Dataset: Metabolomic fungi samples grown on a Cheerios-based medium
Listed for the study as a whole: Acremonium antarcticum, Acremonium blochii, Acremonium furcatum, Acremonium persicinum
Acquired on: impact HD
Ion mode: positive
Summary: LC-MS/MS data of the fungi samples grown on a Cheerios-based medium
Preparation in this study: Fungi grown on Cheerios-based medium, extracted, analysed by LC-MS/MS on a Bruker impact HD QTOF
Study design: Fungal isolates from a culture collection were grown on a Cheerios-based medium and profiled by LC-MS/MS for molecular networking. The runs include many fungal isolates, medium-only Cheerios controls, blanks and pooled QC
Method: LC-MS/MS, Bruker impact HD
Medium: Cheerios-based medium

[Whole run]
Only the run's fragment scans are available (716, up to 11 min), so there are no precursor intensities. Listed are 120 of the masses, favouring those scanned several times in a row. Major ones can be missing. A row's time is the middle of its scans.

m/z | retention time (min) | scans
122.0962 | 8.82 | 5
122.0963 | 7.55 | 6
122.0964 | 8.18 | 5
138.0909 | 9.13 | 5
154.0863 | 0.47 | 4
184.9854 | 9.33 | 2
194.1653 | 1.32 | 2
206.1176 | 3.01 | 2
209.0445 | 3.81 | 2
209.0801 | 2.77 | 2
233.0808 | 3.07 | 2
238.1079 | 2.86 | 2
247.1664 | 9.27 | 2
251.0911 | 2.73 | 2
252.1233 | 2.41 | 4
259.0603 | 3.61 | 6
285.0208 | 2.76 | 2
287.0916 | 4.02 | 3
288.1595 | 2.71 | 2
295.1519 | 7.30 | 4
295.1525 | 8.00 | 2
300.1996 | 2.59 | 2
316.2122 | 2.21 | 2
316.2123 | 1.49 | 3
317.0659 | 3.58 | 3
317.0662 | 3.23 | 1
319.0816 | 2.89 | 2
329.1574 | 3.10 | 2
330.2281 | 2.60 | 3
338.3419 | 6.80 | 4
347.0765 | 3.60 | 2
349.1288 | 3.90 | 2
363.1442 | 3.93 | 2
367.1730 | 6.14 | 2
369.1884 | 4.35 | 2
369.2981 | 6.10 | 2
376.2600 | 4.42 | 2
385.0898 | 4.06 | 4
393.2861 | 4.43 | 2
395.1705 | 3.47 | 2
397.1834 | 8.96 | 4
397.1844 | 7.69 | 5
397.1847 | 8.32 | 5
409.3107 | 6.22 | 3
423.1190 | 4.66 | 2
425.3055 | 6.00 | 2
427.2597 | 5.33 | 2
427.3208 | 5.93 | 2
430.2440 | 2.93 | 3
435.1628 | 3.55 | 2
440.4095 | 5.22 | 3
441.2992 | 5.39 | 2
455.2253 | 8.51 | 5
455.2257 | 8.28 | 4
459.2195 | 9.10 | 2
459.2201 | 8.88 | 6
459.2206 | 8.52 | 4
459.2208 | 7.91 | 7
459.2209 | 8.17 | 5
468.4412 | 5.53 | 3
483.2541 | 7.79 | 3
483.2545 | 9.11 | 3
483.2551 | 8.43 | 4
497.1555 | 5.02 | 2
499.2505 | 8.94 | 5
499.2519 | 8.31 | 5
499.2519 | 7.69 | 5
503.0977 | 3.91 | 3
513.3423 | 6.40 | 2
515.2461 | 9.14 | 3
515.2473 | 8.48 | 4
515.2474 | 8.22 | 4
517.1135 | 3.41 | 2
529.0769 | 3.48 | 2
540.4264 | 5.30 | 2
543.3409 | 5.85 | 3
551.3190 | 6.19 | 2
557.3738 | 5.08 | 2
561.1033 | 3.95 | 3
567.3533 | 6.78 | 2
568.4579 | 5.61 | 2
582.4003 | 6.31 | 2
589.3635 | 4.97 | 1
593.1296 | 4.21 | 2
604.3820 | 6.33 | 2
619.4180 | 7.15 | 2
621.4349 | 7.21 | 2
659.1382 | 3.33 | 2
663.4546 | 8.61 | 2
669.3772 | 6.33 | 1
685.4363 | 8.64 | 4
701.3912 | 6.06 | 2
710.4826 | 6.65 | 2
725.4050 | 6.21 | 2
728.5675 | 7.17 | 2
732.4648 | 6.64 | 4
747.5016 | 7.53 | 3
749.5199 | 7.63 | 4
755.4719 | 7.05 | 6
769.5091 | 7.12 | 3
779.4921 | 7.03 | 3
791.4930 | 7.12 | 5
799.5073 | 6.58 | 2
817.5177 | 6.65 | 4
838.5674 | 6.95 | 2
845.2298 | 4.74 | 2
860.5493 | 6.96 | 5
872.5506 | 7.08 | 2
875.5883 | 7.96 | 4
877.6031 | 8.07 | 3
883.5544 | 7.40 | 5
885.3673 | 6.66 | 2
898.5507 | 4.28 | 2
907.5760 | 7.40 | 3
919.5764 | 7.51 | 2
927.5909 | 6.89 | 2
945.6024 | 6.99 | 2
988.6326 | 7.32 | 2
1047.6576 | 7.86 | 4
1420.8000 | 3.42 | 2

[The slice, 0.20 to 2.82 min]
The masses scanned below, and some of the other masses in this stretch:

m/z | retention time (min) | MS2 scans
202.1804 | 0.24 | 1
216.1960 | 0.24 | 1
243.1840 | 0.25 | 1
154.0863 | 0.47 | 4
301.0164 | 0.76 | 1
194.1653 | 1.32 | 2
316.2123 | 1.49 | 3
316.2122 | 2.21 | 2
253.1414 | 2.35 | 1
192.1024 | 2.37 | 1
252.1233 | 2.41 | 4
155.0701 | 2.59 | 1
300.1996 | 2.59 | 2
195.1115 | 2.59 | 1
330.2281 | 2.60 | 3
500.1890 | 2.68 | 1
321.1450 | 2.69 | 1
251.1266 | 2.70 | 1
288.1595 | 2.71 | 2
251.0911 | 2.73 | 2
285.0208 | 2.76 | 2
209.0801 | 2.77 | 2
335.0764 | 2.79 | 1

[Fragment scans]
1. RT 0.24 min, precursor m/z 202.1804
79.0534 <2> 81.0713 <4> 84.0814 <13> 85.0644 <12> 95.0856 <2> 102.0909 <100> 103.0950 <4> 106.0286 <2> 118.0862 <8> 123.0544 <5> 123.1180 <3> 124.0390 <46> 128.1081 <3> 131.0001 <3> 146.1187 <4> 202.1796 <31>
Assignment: [M+H]+ of C11H23NO2; best candidate, uncertain: 4-Hydroxy-1-(2-hydroxyethyl)-2,2,6,6-tetramethylpiperidine, CC1(C)CC(O)CC(C)(C)N1CCO. (p = 0.61).
Peak formulas, by exact mass:
- m/z 84.0814 C5H10N+
- m/z 85.0644 C5H9O+
- m/z 102.0909 C5H12NO+
- m/z 118.0862 C5H12NO2+ (loss of C6H12)
- m/z 202.1796 C11H24NO2+ precursor
Ranked candidates for C11H23NO2 [M+H]+:
- 4-Hydroxy-1-(2-hydroxyethyl)-2,2,6,6-tetramethylpiperidine, CC1(C)CC(O)CC(C)(C)N1CCO: 0.61
- none of these: 0.39

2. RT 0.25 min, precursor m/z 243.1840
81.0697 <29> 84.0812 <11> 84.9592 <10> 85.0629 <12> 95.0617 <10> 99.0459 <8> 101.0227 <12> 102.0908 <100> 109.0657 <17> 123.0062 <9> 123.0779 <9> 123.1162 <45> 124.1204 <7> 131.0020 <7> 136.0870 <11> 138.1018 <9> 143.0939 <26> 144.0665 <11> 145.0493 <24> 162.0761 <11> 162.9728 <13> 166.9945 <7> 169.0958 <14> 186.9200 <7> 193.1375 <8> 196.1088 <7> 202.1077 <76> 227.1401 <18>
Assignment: Small ions: 123.1162 C9H15+, 84.0812 C5H10N+, 81.0697 C6H9+.

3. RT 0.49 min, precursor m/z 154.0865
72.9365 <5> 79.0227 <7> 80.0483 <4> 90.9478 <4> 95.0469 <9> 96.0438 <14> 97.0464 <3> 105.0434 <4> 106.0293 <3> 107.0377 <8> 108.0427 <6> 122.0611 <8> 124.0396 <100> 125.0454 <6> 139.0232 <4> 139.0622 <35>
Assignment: Ion formula probably C8H12NO2+. The call may need more than this one scan. (p = 0.76).
Peak formulas, by exact mass:
- m/z 96.0438 C5H6NO+ (loss of C3H6O)
- m/z 124.0396 C6H6NO2+ (loss of C2H6)
- m/z 139.0622 C7H9NO2+•
Ranked candidates for C8H11NO2 [M+H]+:
- 2,5-dimethoxyaniline, COc1ccc(OC)c(N)c1: 0.26
- 2,4-dimethoxyaniline, COc1ccc(N)c(OC)c1: 0.14
- none of these: 0.60

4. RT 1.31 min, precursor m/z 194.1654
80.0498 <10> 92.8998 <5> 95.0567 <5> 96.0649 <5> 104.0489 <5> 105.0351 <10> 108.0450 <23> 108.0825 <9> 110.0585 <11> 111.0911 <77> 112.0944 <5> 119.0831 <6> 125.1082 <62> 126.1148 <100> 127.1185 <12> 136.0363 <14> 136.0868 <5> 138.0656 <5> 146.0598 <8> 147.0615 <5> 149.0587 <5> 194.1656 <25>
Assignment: Ion formula probably C11H20N3+. The call may need more than this one scan. (p = 0.83).
Peak formulas, by exact mass:
- m/z 80.0498 C5H6N+
- m/z 104.0489 C7H6N+
- m/z 111.0911 C6H11N2+ (loss of C5H9N)
- m/z 125.1082 C7H13N2+ (loss of C4H7N)
- m/z 136.0868 C7H10N3+ (loss of C4H10)
- m/z 194.1656 C11H20N3+ precursor

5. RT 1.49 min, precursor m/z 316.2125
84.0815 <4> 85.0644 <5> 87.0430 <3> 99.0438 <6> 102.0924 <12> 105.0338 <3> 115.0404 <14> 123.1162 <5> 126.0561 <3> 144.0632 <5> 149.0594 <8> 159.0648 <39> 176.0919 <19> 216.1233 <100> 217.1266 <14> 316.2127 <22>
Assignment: [M+H]+ of C16H29NO5; best candidate, uncertain: COC(=O)CCC(=O)OCCN1C(C)(C)CC(O)CC1(C)C. (p = 0.54).
Peak formulas, by exact mass:
- m/z 84.0815 C5H10N+
- m/z 85.0644 C5H9O+
- m/z 99.0438 C5H7O2+
- m/z 123.1162 C9H15+
- m/z 149.0594 C9H9O2+
- m/z 159.0648 C7H11O4+
- m/z 176.0919 C7H14NO4+
- m/z 216.1233 C10H18NO4+
- m/z 316.2127 C16H30NO5+ precursor
Ranked candidates for C16H29NO5 [M+H]+:
- COC(=O)CCC(=O)OCCN1C(C)(C)CC(O)CC1(C)C: 0.54
- C=C(CC(=O)OC)OOCCN1C(C)(C)CC(O)CC1(C)C: 0.06
- COC(=O)CCC(=O)OCCN1C(C)(C)CCC(O)C1(C)C: 0.03
- none of these: 0.37

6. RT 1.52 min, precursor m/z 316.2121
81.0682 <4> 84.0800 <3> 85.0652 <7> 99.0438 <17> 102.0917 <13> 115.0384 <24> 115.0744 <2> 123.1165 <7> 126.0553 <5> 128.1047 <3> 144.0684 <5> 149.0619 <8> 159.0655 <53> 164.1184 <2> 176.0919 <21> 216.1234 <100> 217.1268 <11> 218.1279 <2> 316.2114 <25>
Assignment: [M+H]+ of C16H29NO5; best candidate, uncertain: COC(=O)CCC(=O)OCCN1C(C)(C)CC(O)CC1(C)C. (p = 0.53).
Peak formulas, by exact mass:
- m/z 85.0652 C5H9O+
- m/z 99.0438 C5H7O2+
- m/z 102.0917 C5H12NO+
- m/z 115.0384 C5H7O3+
- m/z 123.1165 C9H15+
- m/z 126.0553 C6H8NO2+
- m/z 159.0655 C7H11O4+
- m/z 176.0919 C7H14NO4+
- m/z 216.1234 C10H18NO4+
- m/z 316.2114 C16H30NO5+ precursor
Ranked candidates for C16H29NO5 [M+H]+:
- COC(=O)CCC(=O)OCCN1C(C)(C)CC(O)CC1(C)C: 0.53
- C=C(CC(=O)OC)OOCCN1C(C)(C)CC(O)CC1(C)C: 0.06
- COC(=O)CCC(=O)OCCN1C(C)(C)CCC(O)C1(C)C: 0.03
- none of these: 0.38

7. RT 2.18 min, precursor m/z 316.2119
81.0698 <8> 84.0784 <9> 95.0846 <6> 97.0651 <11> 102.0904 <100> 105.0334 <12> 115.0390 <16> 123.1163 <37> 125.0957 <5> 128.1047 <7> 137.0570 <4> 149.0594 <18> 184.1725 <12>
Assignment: Ion C16H30NO5+, likely [M+H]+ of C16H29NO5; structure open. (p = 0.88). Class: Fatty Acyls.
Peak formulas, by exact mass:
- m/z 81.0698 C6H9+
- m/z 95.0846 C7H11+
- m/z 97.0651 C6H9O+
- m/z 102.0904 C5H12NO+
- m/z 105.0334 C7H5O+
- m/z 115.0390 C5H7O3+
- m/z 123.1163 C9H15+
- m/z 125.0957 C8H13O+
- m/z 149.0594 C9H9O2+
Ranked candidates for C16H29NO5 [M+H]+:
- COC(=O)CCC(=O)OCCN1C(C)(C)CC(O)CC1(C)C: 0.21
- COC(=O)CCC(=O)OC1CC(C)(C)N(CCO)C(C)(C)C1 (in silico): 0.06
- none of these: 0.73

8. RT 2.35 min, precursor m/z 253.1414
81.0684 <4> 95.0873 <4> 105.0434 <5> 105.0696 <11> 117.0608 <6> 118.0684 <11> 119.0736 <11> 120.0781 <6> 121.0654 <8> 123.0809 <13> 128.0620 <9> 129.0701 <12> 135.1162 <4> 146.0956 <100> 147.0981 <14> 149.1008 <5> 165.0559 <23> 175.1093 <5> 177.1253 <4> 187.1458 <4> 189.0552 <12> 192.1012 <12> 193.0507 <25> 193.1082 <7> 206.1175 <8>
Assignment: Ion formula probably C12H22NaO4+. The call may need more than this one scan. Some main peaks are unassigned, so the spectrum may be mixed.

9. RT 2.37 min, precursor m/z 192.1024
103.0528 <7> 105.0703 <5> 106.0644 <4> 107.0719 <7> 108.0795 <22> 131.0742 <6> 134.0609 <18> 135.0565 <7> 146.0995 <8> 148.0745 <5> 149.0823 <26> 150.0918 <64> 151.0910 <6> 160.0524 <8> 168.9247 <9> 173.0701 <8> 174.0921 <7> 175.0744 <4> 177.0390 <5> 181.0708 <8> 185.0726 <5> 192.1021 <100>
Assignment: Ion formula C11H14NO2+; adduct and structure open. A better scan would help confirm this.

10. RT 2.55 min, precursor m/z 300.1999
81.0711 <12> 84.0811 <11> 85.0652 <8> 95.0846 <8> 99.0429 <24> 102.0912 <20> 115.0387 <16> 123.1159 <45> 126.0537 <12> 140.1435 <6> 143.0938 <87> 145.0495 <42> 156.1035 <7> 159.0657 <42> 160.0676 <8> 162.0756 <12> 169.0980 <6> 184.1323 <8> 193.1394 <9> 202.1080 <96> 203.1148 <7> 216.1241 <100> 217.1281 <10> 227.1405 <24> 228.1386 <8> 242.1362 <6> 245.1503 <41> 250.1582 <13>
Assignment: Small ions: 140.1435 C9H18N+, 102.0912 C5H12NO+, 85.0652 C5H9O+, 84.0811 C5H10N+.

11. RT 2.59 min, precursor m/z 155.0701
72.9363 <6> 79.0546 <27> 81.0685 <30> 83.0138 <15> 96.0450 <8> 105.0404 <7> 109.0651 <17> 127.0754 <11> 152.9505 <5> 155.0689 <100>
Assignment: Ion formula C8H11O3+; adduct and structure open. A better scan would help confirm this.

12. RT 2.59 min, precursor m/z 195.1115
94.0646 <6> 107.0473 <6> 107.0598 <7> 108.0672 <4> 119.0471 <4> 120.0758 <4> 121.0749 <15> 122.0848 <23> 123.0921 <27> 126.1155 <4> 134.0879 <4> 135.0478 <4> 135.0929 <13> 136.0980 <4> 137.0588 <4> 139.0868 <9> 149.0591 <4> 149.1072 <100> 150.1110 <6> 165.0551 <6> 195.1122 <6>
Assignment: Small ions: 149.1072 C9H13N2+, 139.0868 C7H11N2O+, 123.0921 C7H11N2+, 107.0598 C6H7N2+, 94.0646 C6H8N+.

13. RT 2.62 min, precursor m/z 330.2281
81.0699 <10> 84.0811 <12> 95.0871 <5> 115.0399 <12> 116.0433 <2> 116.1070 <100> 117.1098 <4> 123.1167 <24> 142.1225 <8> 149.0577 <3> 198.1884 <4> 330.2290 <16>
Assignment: Ion C17H32NO5+, likely [M+H]+ of C17H31NO5; structure open. (p = 0.96). Class: Fatty Acyls.
Peak formulas, by exact mass:
- m/z 81.0699 C6H9+
- m/z 84.0811 C5H10N+
- m/z 116.1070 C6H14NO+
- m/z 123.1167 C9H15+
- m/z 142.1225 C8H16NO+
- m/z 330.2290 C17H32NO5+ precursor
Ranked candidates for C17H31NO5 [M+H]+:
- COCCN1C(C)(C)CC(OC(=O)CCCC(=O)O)CC1(C)C (in silico): 0.09
- COCCN1C(C)(C)CC(OC(=O)CCC(=O)OC)CC1(C)C (in silico): 0.06
- none of these: 0.85

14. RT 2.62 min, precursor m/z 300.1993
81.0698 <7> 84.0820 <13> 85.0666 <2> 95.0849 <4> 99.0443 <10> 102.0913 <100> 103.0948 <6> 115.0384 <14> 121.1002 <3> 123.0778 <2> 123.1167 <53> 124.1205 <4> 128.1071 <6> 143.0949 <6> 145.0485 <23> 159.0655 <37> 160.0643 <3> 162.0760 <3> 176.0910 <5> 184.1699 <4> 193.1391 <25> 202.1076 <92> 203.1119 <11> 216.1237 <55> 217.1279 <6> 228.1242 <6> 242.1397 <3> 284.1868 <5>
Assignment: Probably not a sample metabolite as such: magnesium adduct ion, MgC12H31NO4Na+. (p = 0.56)

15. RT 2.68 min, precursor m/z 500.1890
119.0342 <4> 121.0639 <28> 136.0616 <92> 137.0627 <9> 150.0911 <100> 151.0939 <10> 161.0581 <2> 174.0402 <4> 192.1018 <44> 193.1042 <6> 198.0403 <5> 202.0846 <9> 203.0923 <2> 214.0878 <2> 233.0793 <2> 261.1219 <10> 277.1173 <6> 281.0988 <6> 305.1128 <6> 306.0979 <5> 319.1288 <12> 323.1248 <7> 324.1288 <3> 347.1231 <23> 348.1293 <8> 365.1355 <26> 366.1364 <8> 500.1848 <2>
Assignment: Ion C22H26N7O7+, likely [M+H]+ of C22H25N7O7; structure open. (p = 0.99).
Peak formulas, by exact mass:
- m/z 121.0639 C8H9O+
- m/z 136.0616 C5H6N5+
- m/z 150.0911 C9H12NO+
- m/z 192.1018 C11H14NO2+
- m/z 277.1173 C14H17N2O4+
- m/z 281.0988 C10H13N6O4+
- m/z 305.1128 C15H17N2O5+
- m/z 323.1248 C16H15N6O2+
- m/z 347.1231 C17H19N2O6+
- m/z 365.1355 C18H17N6O3+
- m/z 500.1848 C22H26N7O7+ precursor
Ranked candidates for C22H25N7O7 [M+H]+:
- COc1ccc(CC(NC(C)=O)C(=O)NC2C(C(=O)O)OC(n3cnc4c(N)ncnc43)C2O)cc1 (in silico): 0.18
- none of these: 0.82

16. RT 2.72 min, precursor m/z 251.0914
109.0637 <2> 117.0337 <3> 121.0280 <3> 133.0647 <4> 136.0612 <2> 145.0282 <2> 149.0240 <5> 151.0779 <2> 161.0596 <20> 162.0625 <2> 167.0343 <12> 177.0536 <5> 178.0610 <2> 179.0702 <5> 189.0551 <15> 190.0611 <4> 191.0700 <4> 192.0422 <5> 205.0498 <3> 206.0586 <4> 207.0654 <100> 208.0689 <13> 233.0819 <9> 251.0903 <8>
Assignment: Ion C13H15O5+, likely [M+H]+ of C13H14O5; structure open. (p = 0.98). Class: Benzopyrans.
Peak formulas, by exact mass:
- m/z 133.0647 C9H9O+
- m/z 149.0240 C8H5O3+
- m/z 161.0596 C10H9O2+ (loss of C3H6O3)
- m/z 167.0343 C8H7O4+ (loss of C5H8O)
- m/z 177.0536 C10H9O3+ (loss of C3H6O2)
- m/z 179.0702 C10H11O3+ (loss of C3H4O2)
- m/z 189.0551 C11H9O3+ (loss of C2H6O2)
- m/z 191.0700 C11H11O3+ (loss of C2H4O2)
- m/z 207.0654 C11H11O4+ (loss of C2H4O)
- m/z 251.0903 C13H15O5+ precursor
Ranked candidates for C13H14O5 [M+H]+:
- 2-(2'-hydroxypropyl)-5-methyl-7,8-dihydroxy-chromone, Cc1cc(O)c(O)c2oc(CC(C)O)cc(=O)c12: 0.24
- none of these: 0.76

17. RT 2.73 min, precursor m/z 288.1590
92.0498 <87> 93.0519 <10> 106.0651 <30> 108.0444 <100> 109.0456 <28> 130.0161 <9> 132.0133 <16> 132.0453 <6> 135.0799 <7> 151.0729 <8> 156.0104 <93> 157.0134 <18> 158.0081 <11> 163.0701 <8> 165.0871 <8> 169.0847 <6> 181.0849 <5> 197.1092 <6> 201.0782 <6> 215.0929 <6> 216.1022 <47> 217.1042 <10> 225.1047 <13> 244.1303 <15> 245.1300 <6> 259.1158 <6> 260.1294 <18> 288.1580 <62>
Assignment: Ion formula C17H22NO3+; adduct and structure open. A better scan would help confirm this. (p = 0.97).
Peak formulas, by exact mass:
- m/z 92.0498 C6H6N+
- m/z 106.0651 C7H8N+
- m/z 108.0444 C6H6NO+
- m/z 135.0799 C9H11O+
- m/z 181.0849 C10H13O3+
- m/z 216.1022 C13H14NO2+ (loss of C4H8O)
- m/z 288.1580 C17H22NO3+ precursor

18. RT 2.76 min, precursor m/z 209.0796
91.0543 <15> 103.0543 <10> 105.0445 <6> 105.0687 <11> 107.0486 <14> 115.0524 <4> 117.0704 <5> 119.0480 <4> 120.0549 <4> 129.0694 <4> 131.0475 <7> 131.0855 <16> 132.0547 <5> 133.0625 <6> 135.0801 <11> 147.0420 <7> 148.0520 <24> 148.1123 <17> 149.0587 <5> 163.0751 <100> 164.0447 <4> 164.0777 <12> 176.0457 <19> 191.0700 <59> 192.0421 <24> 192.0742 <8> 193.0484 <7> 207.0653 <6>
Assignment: Small ions: 135.0801 C9H11O+, 131.0855 C10H11+, 105.0445 C6H5N2+, 103.0543 C8H7+, 91.0543 C7H7+.

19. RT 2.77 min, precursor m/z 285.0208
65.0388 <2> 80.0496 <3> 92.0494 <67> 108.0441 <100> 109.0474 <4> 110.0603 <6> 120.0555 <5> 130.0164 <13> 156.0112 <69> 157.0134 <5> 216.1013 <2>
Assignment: Neutral formula C10H9ClN4O2S ([M+H]+); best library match Sulfachloropyridazine, SMILES Nc1ccc(S(=O)(=O)Nc2ccc(Cl)nn2)cc1.
Peak formulas, by exact mass:
- m/z 65.0388 C5H5+
- m/z 80.0496 C5H6N+
- m/z 92.0494 C6H6N+ from *c1ccc(N)cc1
- m/z 108.0441 C6H6NO+
- m/z 110.0603 C6H8NO+
- m/z 120.0555 C6H6N3+
- m/z 130.0164 C4H5ClN3+ from *Nc1ccc(Cl)nn1
- m/z 156.0112 C6H6NO2S+ from *S(=O)(=O)c1ccc(N)cc1

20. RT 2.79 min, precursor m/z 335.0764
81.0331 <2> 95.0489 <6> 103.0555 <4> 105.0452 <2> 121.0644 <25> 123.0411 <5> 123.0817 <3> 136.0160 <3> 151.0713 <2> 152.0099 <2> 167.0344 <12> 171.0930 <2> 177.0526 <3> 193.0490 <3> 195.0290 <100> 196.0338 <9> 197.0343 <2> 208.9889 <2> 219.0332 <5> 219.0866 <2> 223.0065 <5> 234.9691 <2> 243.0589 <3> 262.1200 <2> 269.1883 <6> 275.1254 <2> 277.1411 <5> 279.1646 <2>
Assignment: Small ions: 121.0644 C8H9O+, 95.0489 C6H7O+.

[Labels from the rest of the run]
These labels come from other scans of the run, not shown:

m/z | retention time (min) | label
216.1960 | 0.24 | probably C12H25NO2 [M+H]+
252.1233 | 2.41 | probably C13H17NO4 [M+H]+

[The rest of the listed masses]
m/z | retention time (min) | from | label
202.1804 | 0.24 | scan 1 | tentatively 4-Hydroxy-1-(2-hydroxyethyl)-2,2,6,6-tetramethylpiperidine, C11H23NO2 [M+H]+, usually a lab contaminant
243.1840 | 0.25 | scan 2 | unknown
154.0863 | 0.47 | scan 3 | tentatively C8H12NO2+
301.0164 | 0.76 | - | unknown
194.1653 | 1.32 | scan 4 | tentatively C11H20N3+
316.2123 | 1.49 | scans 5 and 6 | tentatively COC(=O)CCC(=O)OCCN1C(C)(C)CC(O)CC1(C)C, C16H29NO5 [M+H]+, usually a lab contaminant
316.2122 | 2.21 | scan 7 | probably C16H29NO5 [M+H]+
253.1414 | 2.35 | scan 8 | tentatively C12H22NaO4+ (the spectrum may be mixed)
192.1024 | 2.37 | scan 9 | probably C11H14NO2+
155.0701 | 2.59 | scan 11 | probably C8H11O3+
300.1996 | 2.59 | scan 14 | probably a magnesium adduct ion
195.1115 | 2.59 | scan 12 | unknown
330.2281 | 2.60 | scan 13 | probably C17H31NO5 [M+H]+
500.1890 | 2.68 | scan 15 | probably C22H25N7O7 [M+H]+
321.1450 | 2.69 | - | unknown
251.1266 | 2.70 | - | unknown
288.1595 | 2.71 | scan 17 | probably C17H22NO3+
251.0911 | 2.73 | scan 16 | probably C13H14O5 [M+H]+
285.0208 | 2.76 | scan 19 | putatively Sulfachloropyridazine, C10H9ClN4O2S [M+H]+, often an added standard
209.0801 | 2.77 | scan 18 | unknown
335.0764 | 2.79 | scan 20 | unknown